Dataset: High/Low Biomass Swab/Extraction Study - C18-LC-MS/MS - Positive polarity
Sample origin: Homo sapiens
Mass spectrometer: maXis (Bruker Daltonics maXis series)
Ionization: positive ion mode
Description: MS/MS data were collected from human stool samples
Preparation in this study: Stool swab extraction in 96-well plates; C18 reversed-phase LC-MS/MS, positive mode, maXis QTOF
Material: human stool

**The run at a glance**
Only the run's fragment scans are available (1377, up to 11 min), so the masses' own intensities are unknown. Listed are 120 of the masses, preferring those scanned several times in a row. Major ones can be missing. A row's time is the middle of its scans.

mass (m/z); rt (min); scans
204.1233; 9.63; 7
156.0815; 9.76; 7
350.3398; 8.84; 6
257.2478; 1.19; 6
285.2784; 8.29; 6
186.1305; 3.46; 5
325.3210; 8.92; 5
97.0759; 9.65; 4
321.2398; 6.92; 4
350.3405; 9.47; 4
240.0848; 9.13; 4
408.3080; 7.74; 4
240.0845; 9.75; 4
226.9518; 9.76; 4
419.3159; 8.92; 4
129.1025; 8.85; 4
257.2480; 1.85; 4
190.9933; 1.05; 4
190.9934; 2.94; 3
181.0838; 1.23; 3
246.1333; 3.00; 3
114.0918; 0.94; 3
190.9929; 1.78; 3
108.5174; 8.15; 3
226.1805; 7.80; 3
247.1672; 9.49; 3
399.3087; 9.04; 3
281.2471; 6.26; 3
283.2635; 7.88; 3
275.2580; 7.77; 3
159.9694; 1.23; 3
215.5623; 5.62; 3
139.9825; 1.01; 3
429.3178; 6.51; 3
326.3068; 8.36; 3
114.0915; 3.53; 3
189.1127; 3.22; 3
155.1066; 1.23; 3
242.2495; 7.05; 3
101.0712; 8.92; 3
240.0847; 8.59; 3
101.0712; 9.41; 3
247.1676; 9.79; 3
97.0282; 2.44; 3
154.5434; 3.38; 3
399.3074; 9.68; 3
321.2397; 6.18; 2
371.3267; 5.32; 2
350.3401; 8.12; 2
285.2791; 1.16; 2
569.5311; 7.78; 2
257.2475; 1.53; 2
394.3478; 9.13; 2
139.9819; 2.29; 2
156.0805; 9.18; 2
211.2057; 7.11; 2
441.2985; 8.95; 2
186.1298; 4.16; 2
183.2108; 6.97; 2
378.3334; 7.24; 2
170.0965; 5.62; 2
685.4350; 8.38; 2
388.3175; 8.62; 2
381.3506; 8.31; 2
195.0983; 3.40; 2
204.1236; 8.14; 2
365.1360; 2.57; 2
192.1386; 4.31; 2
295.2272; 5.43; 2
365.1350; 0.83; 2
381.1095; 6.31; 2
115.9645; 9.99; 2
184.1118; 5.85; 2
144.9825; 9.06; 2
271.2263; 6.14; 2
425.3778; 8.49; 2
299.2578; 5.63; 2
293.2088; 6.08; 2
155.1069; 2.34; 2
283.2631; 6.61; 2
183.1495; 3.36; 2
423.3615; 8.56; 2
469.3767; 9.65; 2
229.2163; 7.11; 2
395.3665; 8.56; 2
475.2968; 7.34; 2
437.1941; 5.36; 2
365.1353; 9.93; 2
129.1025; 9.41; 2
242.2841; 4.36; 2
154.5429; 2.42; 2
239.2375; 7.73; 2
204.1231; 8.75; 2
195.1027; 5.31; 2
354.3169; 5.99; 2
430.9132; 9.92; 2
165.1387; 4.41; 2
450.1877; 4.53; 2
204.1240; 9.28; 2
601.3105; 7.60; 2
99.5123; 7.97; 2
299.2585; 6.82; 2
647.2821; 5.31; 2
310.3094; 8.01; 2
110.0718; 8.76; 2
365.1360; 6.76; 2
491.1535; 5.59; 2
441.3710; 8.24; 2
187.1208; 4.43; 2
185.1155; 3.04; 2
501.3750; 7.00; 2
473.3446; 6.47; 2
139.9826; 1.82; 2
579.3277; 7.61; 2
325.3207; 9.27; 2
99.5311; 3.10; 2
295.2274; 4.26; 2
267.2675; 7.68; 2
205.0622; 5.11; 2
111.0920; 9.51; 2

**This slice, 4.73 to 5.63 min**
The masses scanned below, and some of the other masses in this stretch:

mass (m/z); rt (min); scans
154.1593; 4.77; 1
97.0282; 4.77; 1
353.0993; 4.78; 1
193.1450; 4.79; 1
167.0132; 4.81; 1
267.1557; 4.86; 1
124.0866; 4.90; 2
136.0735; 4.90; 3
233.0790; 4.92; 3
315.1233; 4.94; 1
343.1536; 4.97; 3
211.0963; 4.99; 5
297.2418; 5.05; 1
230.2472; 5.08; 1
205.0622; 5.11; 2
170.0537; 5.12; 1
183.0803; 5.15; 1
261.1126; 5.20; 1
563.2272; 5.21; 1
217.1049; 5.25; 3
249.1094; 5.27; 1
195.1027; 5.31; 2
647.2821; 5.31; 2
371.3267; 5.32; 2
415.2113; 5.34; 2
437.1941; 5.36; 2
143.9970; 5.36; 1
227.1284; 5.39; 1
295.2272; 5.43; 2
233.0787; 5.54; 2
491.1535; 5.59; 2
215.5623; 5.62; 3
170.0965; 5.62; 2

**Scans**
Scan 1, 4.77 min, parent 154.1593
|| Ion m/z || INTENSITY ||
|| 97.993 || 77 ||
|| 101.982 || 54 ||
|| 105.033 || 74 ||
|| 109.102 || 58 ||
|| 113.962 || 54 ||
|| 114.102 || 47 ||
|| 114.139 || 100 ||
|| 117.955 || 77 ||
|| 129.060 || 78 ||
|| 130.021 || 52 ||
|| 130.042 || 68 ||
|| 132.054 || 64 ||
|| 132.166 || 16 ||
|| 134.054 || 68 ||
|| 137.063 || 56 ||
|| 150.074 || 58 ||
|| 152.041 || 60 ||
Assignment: Ion formula probably C10H20N+. This ion alone may not settle the call. Some main peaks are unassigned, so the spectrum may be mixed.

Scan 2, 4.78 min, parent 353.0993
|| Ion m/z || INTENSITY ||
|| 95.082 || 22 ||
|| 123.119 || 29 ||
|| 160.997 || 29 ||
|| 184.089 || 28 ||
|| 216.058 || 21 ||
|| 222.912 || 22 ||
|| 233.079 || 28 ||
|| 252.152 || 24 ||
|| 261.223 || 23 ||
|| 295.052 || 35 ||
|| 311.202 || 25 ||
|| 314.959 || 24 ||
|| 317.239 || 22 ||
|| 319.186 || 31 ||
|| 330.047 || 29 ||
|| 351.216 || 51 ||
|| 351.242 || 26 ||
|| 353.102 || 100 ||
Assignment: Ion formula probably C18H18NaO6+. This ion alone may not settle the call. Some main peaks are unassigned, so the spectrum may be mixed.

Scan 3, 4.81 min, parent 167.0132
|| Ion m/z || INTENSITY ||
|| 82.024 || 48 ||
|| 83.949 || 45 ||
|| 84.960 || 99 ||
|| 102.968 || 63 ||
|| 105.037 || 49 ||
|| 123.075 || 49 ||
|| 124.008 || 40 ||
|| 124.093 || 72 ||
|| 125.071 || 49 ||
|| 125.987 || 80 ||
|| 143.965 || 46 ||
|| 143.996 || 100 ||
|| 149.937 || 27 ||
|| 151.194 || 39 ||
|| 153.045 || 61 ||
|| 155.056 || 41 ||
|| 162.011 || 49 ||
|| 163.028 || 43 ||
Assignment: Mass differences fit HNCO to 124.008.

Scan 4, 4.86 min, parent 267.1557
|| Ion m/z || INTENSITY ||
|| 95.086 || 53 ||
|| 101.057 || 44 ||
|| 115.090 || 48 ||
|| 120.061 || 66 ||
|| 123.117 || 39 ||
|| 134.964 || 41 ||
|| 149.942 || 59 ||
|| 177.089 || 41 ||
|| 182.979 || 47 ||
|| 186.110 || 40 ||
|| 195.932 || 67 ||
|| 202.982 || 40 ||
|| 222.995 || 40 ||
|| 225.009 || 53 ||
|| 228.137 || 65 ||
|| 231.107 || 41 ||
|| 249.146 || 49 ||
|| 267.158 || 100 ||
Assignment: Mass differences fit H2O to 249.146. By mass alone: 123.117 C9H15+, 95.086 C7H11+.

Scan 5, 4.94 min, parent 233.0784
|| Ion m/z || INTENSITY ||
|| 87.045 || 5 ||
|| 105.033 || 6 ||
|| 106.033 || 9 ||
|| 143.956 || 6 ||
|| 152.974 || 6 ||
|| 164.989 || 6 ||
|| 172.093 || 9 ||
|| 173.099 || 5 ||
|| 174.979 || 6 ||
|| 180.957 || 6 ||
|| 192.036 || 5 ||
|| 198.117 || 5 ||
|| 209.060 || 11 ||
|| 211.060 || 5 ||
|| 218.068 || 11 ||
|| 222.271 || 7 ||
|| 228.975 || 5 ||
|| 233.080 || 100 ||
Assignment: Ion formula probably C11H14NaO4+. This ion alone may not settle the call.

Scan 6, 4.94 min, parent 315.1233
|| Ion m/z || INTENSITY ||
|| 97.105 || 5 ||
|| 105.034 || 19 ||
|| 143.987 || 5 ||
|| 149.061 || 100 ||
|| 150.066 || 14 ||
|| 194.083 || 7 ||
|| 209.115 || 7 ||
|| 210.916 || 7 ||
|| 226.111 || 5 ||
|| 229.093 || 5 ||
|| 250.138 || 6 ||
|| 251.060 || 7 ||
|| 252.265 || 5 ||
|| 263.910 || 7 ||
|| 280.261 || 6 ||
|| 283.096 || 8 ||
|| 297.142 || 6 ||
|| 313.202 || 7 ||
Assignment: [M+H]+ of C18H18O5; best candidate, uncertain: Diethylene glycol dibenzoate, O=C(OCCOCCOC(=O)c1ccccc1)c1ccccc1.
Annotated peaks:
283.096 C17H15O4+
149.061 C9H9O2+
105.034 C7H5O+
Structure candidates for C18H18O5 [M+H]+, most likely first:
Diethylene glycol dibenzoate, O=C(OCCOCCOC(=O)c1ccccc1)c1ccccc1: 0.54
not listed: 0.46

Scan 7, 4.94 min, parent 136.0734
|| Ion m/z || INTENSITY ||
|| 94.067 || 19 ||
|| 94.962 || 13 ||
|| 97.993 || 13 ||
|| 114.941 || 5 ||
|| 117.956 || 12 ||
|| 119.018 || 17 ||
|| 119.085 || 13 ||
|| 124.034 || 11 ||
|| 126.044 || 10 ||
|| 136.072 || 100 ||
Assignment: Ion formula probably C6H11NNaO+. A better scan would help confirm this.

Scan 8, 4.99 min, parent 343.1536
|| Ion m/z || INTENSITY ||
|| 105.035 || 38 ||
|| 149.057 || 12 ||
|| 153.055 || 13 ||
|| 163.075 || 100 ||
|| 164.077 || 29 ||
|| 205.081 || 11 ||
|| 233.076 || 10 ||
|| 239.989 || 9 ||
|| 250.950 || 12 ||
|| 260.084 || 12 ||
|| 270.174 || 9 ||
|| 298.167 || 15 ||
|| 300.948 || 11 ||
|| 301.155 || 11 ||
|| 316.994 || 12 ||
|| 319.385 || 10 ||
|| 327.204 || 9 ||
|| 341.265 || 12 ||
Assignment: Likely Di(propylene glycol) dibenzoate, CC(COCC(C)OC(=O)c1ccccc1)OC(=O)c1ccccc1 or a close isomer (C20H22O5, [M+H]+). Some main peaks are unassigned, so the spectrum may be mixed.

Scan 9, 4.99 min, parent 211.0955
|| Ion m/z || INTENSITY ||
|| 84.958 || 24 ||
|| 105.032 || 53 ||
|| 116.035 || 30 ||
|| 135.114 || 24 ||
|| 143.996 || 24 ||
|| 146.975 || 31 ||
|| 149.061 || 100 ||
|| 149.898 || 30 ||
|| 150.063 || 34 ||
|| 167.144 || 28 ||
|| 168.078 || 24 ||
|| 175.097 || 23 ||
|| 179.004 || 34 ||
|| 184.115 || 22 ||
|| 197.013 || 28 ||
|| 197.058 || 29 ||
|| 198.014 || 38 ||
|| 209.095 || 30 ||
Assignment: Composition C11H15O4+; not identified further. A better scan would help confirm this. Some main peaks are unassigned, so the spectrum may be mixed.

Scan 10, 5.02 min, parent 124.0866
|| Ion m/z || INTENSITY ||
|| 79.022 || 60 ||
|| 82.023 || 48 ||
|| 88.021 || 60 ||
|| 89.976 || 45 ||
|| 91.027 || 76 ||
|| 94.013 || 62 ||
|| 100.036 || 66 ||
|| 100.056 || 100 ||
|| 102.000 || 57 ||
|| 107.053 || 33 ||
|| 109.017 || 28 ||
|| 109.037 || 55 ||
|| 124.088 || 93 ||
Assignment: Ion formula probably C6H10N3+. A better scan would help confirm this. Some main peaks are unassigned, so the spectrum may be mixed.

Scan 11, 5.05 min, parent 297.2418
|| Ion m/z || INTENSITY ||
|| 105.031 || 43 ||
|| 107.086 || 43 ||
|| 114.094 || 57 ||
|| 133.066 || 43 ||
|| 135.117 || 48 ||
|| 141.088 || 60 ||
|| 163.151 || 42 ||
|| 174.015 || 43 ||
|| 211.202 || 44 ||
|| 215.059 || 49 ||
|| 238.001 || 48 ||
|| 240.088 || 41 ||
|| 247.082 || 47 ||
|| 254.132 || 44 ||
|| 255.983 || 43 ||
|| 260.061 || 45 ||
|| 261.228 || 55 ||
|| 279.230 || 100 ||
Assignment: Ion formula probably C18H33O3+. Some main peaks are unassigned, so the spectrum may be mixed.

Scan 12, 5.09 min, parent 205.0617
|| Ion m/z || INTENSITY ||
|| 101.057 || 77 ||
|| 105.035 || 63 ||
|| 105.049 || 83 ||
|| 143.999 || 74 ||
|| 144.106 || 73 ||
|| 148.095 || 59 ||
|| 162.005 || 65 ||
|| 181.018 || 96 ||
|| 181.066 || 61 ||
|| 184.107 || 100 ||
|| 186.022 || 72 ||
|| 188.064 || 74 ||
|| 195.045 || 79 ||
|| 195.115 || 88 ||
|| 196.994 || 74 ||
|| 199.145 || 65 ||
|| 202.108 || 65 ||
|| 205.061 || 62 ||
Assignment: Ion formula probably C13H10NaO+. This ion alone may not settle the call. Some main peaks are unassigned, so the spectrum may be mixed.

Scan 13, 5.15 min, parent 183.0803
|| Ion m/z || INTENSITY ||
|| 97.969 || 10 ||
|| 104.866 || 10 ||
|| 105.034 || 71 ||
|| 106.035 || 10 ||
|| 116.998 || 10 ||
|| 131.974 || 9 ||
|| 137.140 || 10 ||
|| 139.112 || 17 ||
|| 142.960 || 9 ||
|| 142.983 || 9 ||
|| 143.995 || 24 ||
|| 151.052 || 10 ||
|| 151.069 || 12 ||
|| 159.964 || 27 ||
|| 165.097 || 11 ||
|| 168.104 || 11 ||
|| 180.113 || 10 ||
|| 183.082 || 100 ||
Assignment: [M+H]+ of C13H10O; best candidate, uncertain: Benzophenone, O=C(c1ccccc1)c1ccccc1.

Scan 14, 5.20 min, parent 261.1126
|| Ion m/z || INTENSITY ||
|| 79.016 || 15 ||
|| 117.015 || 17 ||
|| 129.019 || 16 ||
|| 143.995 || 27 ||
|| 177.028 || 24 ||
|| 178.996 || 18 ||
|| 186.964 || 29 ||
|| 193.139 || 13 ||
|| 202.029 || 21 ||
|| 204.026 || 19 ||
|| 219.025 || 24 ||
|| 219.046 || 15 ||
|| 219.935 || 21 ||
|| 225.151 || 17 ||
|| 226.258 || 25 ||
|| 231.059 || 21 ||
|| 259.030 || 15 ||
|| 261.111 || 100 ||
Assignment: Ion formula probably C13H18NaO4+. This ion alone may not settle the call.

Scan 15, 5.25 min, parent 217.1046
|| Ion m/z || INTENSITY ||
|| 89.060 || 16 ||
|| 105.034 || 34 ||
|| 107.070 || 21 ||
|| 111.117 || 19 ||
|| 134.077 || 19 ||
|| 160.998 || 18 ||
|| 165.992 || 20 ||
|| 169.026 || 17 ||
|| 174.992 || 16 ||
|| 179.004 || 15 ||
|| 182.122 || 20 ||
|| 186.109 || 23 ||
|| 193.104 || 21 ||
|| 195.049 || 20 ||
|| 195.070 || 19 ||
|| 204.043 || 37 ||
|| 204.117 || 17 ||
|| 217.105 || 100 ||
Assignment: By mass alone: 107.070 C4H11O3+, 89.060 C4H9O2+.

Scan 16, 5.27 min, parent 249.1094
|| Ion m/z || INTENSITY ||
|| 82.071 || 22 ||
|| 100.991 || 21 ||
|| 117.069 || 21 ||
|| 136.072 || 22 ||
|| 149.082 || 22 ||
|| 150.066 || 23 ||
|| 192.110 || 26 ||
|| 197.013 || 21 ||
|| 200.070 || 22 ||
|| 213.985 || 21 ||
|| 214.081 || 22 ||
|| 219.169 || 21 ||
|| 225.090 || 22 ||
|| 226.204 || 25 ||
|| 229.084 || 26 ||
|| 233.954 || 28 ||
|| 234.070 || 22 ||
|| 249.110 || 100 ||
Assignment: Ion formula probably C12H18NaO4+. A better scan would help confirm this. Some main peaks are unassigned, so the spectrum may be mixed.

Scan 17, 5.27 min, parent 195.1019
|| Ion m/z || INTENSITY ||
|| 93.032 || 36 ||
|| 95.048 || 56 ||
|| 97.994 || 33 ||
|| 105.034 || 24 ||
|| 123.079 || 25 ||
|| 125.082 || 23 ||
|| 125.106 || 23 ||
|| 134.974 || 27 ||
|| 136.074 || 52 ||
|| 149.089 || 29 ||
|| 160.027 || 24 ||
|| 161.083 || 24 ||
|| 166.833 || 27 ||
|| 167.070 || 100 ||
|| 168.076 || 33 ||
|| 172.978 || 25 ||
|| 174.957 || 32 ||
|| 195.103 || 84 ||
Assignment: Ion C11H15O3+, likely [M+H]+ of C11H14O3; structure open. Some main peaks are unassigned, so the spectrum may be mixed.

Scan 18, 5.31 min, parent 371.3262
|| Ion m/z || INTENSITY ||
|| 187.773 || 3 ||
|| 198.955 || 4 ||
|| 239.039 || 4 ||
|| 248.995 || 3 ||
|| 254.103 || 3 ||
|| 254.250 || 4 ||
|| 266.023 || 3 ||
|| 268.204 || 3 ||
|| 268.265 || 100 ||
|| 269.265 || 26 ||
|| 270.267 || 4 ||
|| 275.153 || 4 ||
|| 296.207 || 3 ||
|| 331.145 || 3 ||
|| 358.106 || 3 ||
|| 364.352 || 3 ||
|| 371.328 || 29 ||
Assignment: Composition C21H43N2O3+; not identified further. A better scan would help confirm this.
Annotated peaks:
371.328 C21H43N2O3+ (precursor)
268.265 C17H34NO+
254.250 C16H32NO+

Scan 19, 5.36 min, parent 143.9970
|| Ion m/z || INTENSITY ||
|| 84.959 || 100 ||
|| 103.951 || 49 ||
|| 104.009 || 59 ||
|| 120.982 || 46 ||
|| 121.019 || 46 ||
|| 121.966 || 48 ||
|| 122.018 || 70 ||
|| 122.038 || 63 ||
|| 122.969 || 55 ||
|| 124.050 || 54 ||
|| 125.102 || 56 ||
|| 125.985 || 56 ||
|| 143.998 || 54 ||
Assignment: Likely inorganic or metal-containing ion. A better scan would help confirm this.

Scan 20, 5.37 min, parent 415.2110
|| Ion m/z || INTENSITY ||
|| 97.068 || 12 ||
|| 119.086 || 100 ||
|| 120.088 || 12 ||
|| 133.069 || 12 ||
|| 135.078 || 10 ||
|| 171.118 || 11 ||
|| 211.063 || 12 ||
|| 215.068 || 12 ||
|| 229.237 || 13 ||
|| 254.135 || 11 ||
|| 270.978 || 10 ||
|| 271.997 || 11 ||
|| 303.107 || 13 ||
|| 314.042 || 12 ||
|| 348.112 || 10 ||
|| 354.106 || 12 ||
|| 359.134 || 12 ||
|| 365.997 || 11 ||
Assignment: Ion formula probably C24H31O6+. Some main peaks are unassigned, so the spectrum may be mixed.

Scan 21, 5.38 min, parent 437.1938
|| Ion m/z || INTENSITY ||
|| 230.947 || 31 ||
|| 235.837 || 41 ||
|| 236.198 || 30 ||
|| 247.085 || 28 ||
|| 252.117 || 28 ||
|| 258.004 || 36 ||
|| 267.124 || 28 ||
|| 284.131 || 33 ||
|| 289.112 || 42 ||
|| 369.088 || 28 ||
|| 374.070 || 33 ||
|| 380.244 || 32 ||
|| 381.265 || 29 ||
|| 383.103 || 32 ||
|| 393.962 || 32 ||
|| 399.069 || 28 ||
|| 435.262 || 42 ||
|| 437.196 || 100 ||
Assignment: Ion formula probably C24H30NaO6+. This ion alone may not settle the call. Some main peaks are unassigned, so the spectrum may be mixed.

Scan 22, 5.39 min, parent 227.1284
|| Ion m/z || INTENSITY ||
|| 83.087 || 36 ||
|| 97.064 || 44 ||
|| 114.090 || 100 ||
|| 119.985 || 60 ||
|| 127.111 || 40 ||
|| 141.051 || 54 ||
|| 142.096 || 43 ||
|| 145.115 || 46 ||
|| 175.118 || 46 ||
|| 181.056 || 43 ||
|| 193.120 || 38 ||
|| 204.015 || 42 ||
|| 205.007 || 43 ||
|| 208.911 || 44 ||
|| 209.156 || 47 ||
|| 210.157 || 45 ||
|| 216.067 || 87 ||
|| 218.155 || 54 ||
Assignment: Ion formula probably C12H19O4+. A better scan would help confirm this. Some main peaks are unassigned, so the spectrum may be mixed.

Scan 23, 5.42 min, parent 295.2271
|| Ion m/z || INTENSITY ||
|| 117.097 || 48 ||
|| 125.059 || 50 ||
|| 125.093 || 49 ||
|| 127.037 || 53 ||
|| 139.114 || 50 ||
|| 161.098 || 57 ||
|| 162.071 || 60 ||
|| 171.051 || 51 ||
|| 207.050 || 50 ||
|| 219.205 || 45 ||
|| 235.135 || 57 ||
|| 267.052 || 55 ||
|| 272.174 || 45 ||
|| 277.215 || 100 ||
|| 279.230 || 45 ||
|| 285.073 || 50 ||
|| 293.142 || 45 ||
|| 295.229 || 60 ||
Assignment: Composition C18H31O3+; not identified further. Some main peaks are unassigned, so the spectrum may be mixed.

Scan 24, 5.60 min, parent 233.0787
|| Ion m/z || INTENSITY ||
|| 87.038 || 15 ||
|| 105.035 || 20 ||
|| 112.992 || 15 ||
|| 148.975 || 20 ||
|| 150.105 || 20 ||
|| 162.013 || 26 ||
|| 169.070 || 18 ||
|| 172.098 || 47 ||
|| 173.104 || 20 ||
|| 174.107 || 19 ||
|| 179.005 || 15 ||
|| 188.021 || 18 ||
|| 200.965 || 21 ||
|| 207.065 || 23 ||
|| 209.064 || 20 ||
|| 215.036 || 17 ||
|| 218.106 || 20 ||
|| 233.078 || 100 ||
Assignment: Ion formula probably C11H14NaO4+. This ion alone may not settle the call. Some main peaks are unassigned, so the spectrum may be mixed.

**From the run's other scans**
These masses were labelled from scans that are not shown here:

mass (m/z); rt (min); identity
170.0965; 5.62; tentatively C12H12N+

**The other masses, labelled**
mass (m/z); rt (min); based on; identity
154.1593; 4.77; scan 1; tentatively C10H20N+ (the spectrum may be mixed)
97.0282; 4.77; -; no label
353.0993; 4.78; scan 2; tentatively C18H18NaO6+ (the spectrum may be mixed)
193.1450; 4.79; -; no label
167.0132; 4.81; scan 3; no label
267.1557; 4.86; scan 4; no label
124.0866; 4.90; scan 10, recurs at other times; tentatively C6H10N3+ (the spectrum may be mixed) (perhaps background, or a peak's tail)
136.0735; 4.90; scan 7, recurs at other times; tentatively C6H11NNaO+ (perhaps background, or a peak's tail)
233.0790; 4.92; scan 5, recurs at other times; tentatively C11H14NaO4+ (perhaps background, or a peak's tail)
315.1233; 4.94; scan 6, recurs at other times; tentatively Diethylene glycol dibenzoate, C18H18O5 [M+H]+, usually a lab contaminant (perhaps background, or a peak's tail)
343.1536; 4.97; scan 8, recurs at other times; likely Di(propylene glycol) dibenzoate or an isomer, C20H22O5 [M+H]+ (the spectrum may be mixed), usually a lab contaminant (perhaps background, or a peak's tail)
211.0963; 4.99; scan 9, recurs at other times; probably C11H15O4+ (the spectrum may be mixed) (perhaps background, or a peak's tail)
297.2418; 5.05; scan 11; tentatively C18H33O3+ (the spectrum may be mixed)
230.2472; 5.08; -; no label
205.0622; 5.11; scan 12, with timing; probably [M+Na]+ of the molecule that gives 183.0803 (tentatively Benzophenone), usually a lab contaminant
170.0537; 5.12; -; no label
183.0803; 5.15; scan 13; tentatively Benzophenone, C13H10O [M+H]+, usually a lab contaminant
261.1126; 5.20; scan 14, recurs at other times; tentatively C13H18NaO4+ (perhaps background, or a peak's tail)
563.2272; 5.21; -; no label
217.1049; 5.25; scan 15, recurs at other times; no label (perhaps background, or a peak's tail)
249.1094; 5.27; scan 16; tentatively C12H18NaO4+ (the spectrum may be mixed)
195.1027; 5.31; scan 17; probably C11H14O3 [M+H]+ (the spectrum may be mixed)
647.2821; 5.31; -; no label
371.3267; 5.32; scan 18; probably C21H43N2O3+
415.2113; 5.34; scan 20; tentatively C24H31O6+ (the spectrum may be mixed)
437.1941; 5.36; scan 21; tentatively C24H30NaO6+ (the spectrum may be mixed)
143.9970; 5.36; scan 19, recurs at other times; probably an inorganic or metal-containing ion (perhaps background, or a peak's tail)
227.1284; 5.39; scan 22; tentatively C12H19O4+ (the spectrum may be mixed)
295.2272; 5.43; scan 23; probably C18H31O3+ (the spectrum may be mixed)
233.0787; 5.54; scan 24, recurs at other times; tentatively C11H14NaO4+ (the spectrum may be mixed) (perhaps background, or a peak's tail)
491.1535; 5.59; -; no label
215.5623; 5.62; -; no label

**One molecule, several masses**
- At 5.15 min, 2 masses probably come from one molecule, tentatively Benzophenone (C13H10O), usually a lab contaminant: 183.0803 [M+H]+ and 205.0622 [M+Na]+.